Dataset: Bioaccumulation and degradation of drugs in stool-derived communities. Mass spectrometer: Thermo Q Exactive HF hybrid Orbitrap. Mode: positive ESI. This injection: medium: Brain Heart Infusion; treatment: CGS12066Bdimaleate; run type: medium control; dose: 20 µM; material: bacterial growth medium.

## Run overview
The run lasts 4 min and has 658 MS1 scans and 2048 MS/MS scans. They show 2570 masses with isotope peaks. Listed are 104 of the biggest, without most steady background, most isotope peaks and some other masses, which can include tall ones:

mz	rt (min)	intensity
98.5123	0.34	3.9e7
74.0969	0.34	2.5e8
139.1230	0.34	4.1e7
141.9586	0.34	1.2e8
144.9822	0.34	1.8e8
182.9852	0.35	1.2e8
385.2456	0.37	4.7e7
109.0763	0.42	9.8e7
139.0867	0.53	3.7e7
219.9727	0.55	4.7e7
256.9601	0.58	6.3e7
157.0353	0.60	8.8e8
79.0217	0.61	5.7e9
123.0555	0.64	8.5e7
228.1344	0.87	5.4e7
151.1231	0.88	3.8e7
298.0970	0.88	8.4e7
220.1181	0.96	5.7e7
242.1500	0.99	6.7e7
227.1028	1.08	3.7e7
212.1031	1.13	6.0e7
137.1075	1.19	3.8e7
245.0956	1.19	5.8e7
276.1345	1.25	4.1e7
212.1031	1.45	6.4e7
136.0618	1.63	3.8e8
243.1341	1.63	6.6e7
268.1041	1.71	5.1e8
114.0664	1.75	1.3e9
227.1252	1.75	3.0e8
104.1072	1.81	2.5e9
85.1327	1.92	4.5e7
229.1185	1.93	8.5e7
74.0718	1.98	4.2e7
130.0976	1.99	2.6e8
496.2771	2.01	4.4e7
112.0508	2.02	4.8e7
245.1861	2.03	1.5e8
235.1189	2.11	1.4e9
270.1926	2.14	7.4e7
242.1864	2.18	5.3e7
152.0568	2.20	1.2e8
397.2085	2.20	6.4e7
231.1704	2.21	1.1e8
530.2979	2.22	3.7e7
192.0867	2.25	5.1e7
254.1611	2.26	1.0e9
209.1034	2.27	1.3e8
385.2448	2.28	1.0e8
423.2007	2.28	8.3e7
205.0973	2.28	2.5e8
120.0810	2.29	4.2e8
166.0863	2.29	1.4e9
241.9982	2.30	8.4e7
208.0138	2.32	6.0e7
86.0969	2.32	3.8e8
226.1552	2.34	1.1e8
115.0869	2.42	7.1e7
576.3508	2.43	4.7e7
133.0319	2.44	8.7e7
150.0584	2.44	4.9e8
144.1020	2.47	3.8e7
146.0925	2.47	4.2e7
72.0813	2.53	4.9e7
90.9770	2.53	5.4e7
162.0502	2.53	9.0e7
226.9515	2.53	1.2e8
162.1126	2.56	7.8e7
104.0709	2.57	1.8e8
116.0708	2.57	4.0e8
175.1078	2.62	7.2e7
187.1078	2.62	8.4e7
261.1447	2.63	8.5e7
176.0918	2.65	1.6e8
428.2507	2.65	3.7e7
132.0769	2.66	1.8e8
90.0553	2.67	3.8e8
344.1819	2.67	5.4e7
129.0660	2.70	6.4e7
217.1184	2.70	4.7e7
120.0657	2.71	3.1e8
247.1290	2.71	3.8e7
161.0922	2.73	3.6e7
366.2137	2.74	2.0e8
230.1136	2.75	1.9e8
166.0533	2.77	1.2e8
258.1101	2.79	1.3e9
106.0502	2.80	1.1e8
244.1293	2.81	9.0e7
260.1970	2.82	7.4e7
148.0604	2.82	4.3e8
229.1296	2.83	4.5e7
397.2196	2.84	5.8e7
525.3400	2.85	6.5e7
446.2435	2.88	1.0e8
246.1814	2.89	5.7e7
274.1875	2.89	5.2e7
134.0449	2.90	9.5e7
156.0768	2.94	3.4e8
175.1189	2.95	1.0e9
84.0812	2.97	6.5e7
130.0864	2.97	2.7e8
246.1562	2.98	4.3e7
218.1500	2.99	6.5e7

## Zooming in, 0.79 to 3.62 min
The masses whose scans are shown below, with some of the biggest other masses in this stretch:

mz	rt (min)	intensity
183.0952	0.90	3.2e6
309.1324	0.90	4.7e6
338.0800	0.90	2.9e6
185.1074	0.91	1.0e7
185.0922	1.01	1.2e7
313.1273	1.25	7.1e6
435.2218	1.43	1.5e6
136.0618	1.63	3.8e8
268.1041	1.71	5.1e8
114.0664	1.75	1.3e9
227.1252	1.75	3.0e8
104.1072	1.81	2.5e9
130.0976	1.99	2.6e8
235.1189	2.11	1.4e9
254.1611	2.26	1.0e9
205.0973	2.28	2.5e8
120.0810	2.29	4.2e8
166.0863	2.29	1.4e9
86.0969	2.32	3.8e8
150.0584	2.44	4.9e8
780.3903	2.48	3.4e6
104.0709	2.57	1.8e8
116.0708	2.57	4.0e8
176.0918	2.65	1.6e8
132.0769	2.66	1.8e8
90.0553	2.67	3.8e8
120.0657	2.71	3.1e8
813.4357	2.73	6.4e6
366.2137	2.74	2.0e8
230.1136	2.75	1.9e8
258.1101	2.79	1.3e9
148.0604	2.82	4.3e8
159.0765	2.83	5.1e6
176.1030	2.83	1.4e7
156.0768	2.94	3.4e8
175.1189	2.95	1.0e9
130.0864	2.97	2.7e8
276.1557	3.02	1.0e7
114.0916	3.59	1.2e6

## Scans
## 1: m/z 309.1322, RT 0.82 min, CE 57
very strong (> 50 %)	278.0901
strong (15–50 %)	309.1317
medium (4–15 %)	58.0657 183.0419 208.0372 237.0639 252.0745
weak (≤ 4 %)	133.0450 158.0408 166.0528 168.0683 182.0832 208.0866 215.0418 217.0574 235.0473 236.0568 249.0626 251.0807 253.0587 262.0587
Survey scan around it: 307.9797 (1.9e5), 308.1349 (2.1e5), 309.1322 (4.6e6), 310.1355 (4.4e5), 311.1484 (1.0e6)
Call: Neutral losses: CH5N to 278.0901. Fragments with one fitting formula: 58.0657 C3H8N+.

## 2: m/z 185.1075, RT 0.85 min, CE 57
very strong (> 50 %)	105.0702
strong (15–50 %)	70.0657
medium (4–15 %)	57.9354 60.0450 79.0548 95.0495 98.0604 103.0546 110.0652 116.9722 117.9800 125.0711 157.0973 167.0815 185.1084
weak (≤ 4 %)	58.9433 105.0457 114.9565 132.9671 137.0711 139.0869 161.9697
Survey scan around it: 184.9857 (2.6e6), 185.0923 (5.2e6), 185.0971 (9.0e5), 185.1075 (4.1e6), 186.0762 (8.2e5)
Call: Tentatively 1-[(3-methylphenyl)methyl]pyrazin-1-ium, Cc1cccc(C[n+]2ccncc2)c1 or a related isomer (C12H13N2, [M]+). The spectrum may be mixed.
Chance of each structure for C12H13N2 [M]+:
- 43% 1-[(3-methylphenyl)methyl]pyrazin-1-ium, Cc1cccc(C[n+]2ccncc2)c1
- 14% 1-[(4-methylphenyl)methyl]pyrazin-1-ium, Cc1ccc(C[n+]2ccncc2)cc1
- 7% 1-[(2-methylphenyl)methyl]pyrazin-1-ium, Cc1ccccc1C[n+]1ccncc1
- 4% 1-(2-phenylethyl)pyrazin-1-ium, c1ccc(CC[n+]2ccncc2)cc1
- 32% none of these
Assigned peaks:
- 185.1084 C12H13N2+ precursor
- 105.0702 C8H9+ loss of C4H4N2
- 103.0546 C8H7+ loss of C4H6N2
- 79.0548 C6H7+ loss of C6H6N2
- 70.0657 C4H8N+ loss of C8H5N

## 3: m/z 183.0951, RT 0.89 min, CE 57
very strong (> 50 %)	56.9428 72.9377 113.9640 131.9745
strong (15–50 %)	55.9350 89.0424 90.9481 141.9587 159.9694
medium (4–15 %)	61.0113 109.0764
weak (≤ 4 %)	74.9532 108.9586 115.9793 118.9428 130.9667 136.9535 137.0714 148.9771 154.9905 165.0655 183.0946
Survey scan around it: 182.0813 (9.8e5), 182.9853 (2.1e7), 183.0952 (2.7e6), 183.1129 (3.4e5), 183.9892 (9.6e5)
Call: Likely inorganic or metal-containing ion. The spectrum may be mixed.

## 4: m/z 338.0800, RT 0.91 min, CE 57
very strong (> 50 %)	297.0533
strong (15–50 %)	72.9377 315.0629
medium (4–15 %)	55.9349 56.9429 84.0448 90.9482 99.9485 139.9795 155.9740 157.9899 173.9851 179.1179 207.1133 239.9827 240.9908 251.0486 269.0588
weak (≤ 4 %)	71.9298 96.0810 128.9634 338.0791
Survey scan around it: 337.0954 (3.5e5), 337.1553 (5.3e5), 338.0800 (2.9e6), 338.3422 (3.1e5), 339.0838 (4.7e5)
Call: Reads as iron adduct ion (FeC13H20N3O4+).

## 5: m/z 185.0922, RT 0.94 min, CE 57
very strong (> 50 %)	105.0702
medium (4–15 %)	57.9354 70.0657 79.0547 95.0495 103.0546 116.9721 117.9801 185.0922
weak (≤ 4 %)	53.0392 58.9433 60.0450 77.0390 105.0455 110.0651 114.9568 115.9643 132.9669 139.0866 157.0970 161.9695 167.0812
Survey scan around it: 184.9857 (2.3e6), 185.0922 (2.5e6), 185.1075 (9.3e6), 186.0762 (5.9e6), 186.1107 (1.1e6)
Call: The ion is C8H13N2O3+. The spectrum may be mixed.

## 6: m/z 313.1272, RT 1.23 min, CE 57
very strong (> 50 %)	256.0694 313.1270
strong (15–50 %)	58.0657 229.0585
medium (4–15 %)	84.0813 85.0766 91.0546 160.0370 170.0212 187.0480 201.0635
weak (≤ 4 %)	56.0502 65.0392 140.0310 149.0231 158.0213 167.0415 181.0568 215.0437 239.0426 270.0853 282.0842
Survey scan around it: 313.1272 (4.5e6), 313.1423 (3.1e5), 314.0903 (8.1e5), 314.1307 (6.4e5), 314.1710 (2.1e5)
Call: Ion C14H16F3N4O+, likely [M+H]+ of C14H15F3N4O; structure open. Class: Diazinanes.
Chance of each structure for C14H15F3N4O [M+H]+:
- 15% CN1CCN(c2nc3ccc(C(F)(F)F)cc3[nH]c2=O)CC1
- 10% CN1CCN(c2nc3cc(C(F)(F)F)ccc3[nH]c2=O)CC1
- 75% none of these
Assigned peaks:
- 313.1270 C14H16F3N4O+ precursor
- 256.0694 C11H9F3N3O+ loss of C3H7N
- 229.0585 C10H8F3N2O+ loss of C4H8N2
- 201.0635 C9H8F3N2+ loss of C5H8N2O
- 187.0480 C8H6F3N2+ loss of C6H10N2O
- 170.0212 C8H3F3N+ loss of C6H13N3O
- 160.0370 C7H5F3N+ loss of C7H11N3O
- 140.0310 C7H4F2N+ loss of C7H12FN3O
- 91.0546 C7H7+
- 85.0766 C4H9N2+
- 84.0813 C5H10N+
- 58.0657 C3H8N+

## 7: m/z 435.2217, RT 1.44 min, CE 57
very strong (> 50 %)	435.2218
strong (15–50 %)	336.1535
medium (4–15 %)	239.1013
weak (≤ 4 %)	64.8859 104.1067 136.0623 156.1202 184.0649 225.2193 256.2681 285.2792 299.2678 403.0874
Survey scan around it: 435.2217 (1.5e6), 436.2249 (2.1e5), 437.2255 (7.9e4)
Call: Ion C19H32N4NaO6+, likely [M+Na]+ of C19H32N4O6; structure open. Class: Polypeptides. This ion alone may not settle the call.
Assigned peaks:
- 435.2218 C19H32N4NaO6+ precursor
- 336.1535 C14H23N3NaO5+ loss of C5H9NO
- 239.1013 C9H16N2NaO4+ loss of C10H16N2O2
- 104.1067 C5H14NO+

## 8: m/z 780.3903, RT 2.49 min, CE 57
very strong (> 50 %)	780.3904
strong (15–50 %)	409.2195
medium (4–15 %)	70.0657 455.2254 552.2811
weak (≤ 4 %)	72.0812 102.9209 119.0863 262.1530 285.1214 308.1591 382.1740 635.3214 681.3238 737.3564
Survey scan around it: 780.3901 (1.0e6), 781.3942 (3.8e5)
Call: Ion C37H55N7NaO10+, likely [M+Na]+ of C37H55N7O10; structure open. Class: Carboxylic acids and derivatives.
Assigned peaks:
- 780.3904 C37H55N7NaO10+ precursor
- 681.3238 C32H46N6NaO9+ loss of C5H9NO
- 308.1591 C13H23N3NaO4+
- 285.1214 C14H18N2NaO3+
- 262.1530 C12H21N3NaO2+
- 119.0863 C9H11+
- 72.0812 C4H10N+
- 70.0657 C4H8N+

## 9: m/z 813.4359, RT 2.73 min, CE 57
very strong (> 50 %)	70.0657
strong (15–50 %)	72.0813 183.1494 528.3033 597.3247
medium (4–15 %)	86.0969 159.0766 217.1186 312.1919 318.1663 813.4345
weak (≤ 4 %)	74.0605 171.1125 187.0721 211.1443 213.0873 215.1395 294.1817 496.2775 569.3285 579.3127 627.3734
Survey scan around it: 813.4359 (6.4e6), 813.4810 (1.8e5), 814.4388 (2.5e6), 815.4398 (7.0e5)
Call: Ion C36H61N8O13+, likely [M+H]+ of C36H60N8O13; structure open. Class: Polypeptides.
Assigned peaks:
- 813.4345 C36H61N8O13+ precursor
- 318.1663 C13H24N3O6+
- 312.1919 C15H26N3O4+
- 217.1186 C9H17N2O4+
- 183.1494 C10H19N2O+
- 159.0766 C6H11N2O3+
- 86.0969 C5H12N+
- 72.0813 C4H10N+
- 70.0657 C4H8N+

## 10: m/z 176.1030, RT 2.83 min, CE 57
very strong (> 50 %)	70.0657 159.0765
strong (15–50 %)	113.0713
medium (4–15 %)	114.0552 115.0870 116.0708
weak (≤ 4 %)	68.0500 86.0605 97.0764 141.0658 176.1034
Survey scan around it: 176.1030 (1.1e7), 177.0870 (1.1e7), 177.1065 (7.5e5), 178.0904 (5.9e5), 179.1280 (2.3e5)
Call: Level 2: Citrulline | C6H13N3O3 | [M+H]+ | NC(=O)NCCCC(N)C(=O)O. Belongs to Organic acids and derivatives > Carboxylic acids and derivatives.
Assigned peaks:
- 176.1034 C6H14N3O3+ precursor
- 159.0765 C6H11N2O3+ loss of NH3
- 116.0708 C5H10NO2+ loss of CH4N2O
- 115.0870 C5H11N2O+ loss of CH3NO2
- 114.0552 C5H8NO2+ loss of CH6N2O
- 113.0713 C5H9N2O+ loss of CH5NO2
- 70.0657 C4H8N+ loss of C2H6N2O3

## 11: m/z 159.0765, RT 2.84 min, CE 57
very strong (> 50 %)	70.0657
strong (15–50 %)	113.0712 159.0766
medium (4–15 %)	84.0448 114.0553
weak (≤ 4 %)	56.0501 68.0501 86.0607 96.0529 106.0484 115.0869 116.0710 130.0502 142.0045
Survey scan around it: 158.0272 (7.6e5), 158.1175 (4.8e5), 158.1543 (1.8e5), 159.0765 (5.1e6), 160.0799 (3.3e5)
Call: Comes out with scan 10, and the two masses fit one molecule, C6H13N3O3, as [M+H]+ there and [M+H-NH3]+ here. The ion is then C6H11N2O3+.
Assigned peaks:
- 159.0766 C6H11N2O3+ precursor
- 114.0553 C5H8NO2+ loss of CH3NO
- 113.0712 C5H9N2O+ loss of CH2O2
- 84.0448 C4H6NO+ loss of C2H5NO2
- 70.0657 C4H8N+ loss of C2H3NO3

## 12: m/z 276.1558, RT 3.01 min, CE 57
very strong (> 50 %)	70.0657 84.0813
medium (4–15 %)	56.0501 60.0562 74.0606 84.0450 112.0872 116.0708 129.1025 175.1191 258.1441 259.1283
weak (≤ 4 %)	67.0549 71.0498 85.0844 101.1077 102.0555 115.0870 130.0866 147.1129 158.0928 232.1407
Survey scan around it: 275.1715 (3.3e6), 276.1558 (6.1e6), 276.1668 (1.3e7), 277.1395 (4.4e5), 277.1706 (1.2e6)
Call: Ion C11H22N3O5+, likely [M+H]+ of C11H21N3O5; structure open. Class: Carboxylic acids and derivatives.
Chance of each structure for C11H21N3O5 [M+H]+:
- 47% lysylglutamic acid, NCCCCC(N)C(=O)NC(CCC(=O)O)C(=O)O
- 17% gamma-Glutamyllysine, NCCCCC(NC(=O)CCC(N)C(=O)O)C(=O)O
- 6% H-Glu-Lys-OH, NCCCCC(NC(=O)C(N)CCC(=O)O)C(=O)O
- 30% none of these
Assigned peaks:
- 129.1025 C6H13N2O+ loss of C5H9NO4
- 116.0708 C5H10NO2+ loss of C6H12N2O3
- 112.0872 C5H10N3+ loss of C6H12O5
- 84.0813 C5H10N+ loss of C6H12N2O5
- 84.0450 C4H6NO+ loss of C7H16N2O4
- 74.0606 C3H8NO+
- 70.0657 C4H8N+
- 56.0501 C3H6N+

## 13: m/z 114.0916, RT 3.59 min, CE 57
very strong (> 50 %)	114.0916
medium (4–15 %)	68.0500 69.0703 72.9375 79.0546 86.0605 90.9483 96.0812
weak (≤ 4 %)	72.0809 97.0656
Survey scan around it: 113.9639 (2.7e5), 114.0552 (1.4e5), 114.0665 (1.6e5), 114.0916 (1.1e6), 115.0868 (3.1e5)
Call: The ion is C6H12NO+.
Assigned peaks:
- 114.0916 C6H12NO+ precursor
- 97.0656 C6H9O+ loss of NH3
- 96.0812 C6H10N+ loss of H2O
- 86.0605 C4H8NO+ loss of C2H4
- 79.0546 C6H7+ loss of H2O + NH3
- 72.0809 C4H10N+ loss of C2H2O
- 69.0703 C5H9+ loss of CH3NO
- 68.0500 C4H6N+ loss of C2H6O

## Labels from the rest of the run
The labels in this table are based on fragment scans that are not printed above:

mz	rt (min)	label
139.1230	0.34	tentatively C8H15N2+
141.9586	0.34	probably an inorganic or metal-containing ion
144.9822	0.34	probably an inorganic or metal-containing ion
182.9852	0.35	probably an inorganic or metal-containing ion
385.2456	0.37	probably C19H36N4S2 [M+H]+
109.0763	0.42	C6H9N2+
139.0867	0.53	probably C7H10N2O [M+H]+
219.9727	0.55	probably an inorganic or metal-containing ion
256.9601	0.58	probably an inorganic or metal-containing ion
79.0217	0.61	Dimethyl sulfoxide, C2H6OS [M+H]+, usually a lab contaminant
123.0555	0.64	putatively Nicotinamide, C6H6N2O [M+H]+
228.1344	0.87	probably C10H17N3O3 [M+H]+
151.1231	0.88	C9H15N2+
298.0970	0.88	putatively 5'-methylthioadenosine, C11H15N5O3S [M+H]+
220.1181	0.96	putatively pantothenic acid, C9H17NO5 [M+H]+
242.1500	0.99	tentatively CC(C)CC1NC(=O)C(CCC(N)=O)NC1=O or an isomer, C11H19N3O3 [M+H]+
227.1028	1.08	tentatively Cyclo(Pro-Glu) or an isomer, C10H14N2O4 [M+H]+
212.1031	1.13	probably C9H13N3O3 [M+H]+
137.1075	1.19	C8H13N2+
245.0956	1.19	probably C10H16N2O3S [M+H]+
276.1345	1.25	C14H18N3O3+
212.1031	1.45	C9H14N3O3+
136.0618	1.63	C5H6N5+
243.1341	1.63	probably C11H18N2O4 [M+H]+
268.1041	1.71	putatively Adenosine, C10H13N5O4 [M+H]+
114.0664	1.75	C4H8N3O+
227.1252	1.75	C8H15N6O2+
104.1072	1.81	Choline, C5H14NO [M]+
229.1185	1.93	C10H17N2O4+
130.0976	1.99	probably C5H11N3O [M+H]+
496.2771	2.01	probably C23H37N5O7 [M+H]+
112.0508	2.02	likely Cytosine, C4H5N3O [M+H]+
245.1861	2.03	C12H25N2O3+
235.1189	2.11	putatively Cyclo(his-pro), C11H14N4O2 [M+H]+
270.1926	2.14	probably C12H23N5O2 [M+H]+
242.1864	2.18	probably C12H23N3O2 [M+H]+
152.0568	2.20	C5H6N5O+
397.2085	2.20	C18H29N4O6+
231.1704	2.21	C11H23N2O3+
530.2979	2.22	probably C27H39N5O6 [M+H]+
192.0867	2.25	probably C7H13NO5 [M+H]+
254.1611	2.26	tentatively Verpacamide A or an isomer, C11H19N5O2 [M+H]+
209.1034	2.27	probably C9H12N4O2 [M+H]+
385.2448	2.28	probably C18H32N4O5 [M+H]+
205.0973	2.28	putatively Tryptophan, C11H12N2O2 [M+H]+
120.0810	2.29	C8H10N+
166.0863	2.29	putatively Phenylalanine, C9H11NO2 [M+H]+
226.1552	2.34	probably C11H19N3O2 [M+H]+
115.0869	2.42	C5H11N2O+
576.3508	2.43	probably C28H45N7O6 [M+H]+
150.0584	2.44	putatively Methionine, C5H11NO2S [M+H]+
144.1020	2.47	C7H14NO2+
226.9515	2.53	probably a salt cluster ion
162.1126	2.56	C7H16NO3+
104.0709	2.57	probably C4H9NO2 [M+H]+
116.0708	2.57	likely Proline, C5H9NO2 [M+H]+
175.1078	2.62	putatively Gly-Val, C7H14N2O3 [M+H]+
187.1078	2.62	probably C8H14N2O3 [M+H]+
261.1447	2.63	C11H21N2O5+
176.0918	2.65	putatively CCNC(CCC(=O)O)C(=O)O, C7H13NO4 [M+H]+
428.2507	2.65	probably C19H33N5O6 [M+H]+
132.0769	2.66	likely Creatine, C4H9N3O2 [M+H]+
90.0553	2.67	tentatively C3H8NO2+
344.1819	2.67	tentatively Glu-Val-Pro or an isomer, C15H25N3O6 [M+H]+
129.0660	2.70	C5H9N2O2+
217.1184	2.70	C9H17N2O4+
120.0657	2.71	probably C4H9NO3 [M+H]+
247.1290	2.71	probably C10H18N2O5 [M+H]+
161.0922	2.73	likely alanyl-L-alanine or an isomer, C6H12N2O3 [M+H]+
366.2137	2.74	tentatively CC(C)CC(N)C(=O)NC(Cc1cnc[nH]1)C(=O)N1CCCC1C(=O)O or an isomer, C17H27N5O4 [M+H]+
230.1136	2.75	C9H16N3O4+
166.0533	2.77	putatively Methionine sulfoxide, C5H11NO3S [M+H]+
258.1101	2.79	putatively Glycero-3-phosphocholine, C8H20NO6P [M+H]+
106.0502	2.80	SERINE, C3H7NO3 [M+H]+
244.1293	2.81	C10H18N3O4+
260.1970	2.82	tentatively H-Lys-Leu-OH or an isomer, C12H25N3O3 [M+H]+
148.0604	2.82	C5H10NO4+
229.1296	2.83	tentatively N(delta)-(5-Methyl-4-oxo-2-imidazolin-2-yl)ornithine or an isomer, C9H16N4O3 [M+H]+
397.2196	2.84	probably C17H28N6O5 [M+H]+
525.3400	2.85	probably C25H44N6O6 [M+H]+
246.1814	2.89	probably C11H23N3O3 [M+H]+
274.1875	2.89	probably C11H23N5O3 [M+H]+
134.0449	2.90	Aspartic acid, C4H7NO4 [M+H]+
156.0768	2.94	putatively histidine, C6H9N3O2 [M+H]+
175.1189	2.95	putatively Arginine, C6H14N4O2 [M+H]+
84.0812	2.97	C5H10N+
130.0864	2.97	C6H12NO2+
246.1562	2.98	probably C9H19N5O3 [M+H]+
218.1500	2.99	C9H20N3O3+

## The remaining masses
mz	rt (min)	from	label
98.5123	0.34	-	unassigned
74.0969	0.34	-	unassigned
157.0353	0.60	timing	probably [2M+H]+ of the molecule that gives 79.0217 (Dimethyl sulfoxide), usually a lab contaminant
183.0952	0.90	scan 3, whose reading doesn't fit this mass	unassigned
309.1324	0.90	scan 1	unassigned
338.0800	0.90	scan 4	probably an iron adduct ion
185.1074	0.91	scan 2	tentatively 1-[(3-methylphenyl)methyl]pyrazin-1-ium or an isomer, C12H13N2 [M]+ (the spectrum may be mixed)
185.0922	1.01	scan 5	probably C8H13N2O3+ (the spectrum may be mixed)
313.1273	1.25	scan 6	probably C14H15F3N4O [M+H]+
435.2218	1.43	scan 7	probably C19H32N4O6 [M+Na]+
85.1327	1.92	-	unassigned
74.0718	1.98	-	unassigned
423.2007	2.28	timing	probably [M+K]+ of the molecule that gives 385.2448 (C18H32N4O5)
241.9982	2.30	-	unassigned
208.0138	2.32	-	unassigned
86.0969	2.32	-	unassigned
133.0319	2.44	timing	probably [M+H-NH3]+ of the molecule that gives 150.0584 (putatively Methionine)
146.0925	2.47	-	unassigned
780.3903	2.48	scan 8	probably C37H55N7O10 [M+Na]+
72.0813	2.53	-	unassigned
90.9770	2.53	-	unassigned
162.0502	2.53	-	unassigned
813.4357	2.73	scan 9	probably C36H60N8O13 [M+H]+
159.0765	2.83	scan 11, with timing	probably [M+H-NH3]+ of the molecule that gives 176.1030 (putatively Citrulline)
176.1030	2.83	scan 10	putatively Citrulline, C6H13N3O3 [M+H]+
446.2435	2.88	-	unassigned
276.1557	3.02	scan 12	probably C11H21N3O5 [M+H]+
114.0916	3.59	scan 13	C6H12NO+

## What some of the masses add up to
- At 0.61 min, 2 masses probably come from one molecule, Dimethyl sulfoxide (C2H6OS), usually a lab contaminant: 79.0217 [M+H]+ and 157.0353 [2M+H]+.
- At 2.28 min, 2 masses probably come from one molecule, C18H32N4O5: 385.2448 [M+H]+ and 423.2007 [M+K]+.
- At 2.44 min, 2 masses probably come from one molecule, putatively Methionine (C5H11NO2S): 150.0584 [M+H]+ and 133.0319 [M+H-NH3]+.
- At 2.83 min, 2 masses probably come from one molecule, putatively Citrulline (C6H13N3O3): 176.1030 [M+H]+ and 159.0765 [M+H-NH3]+.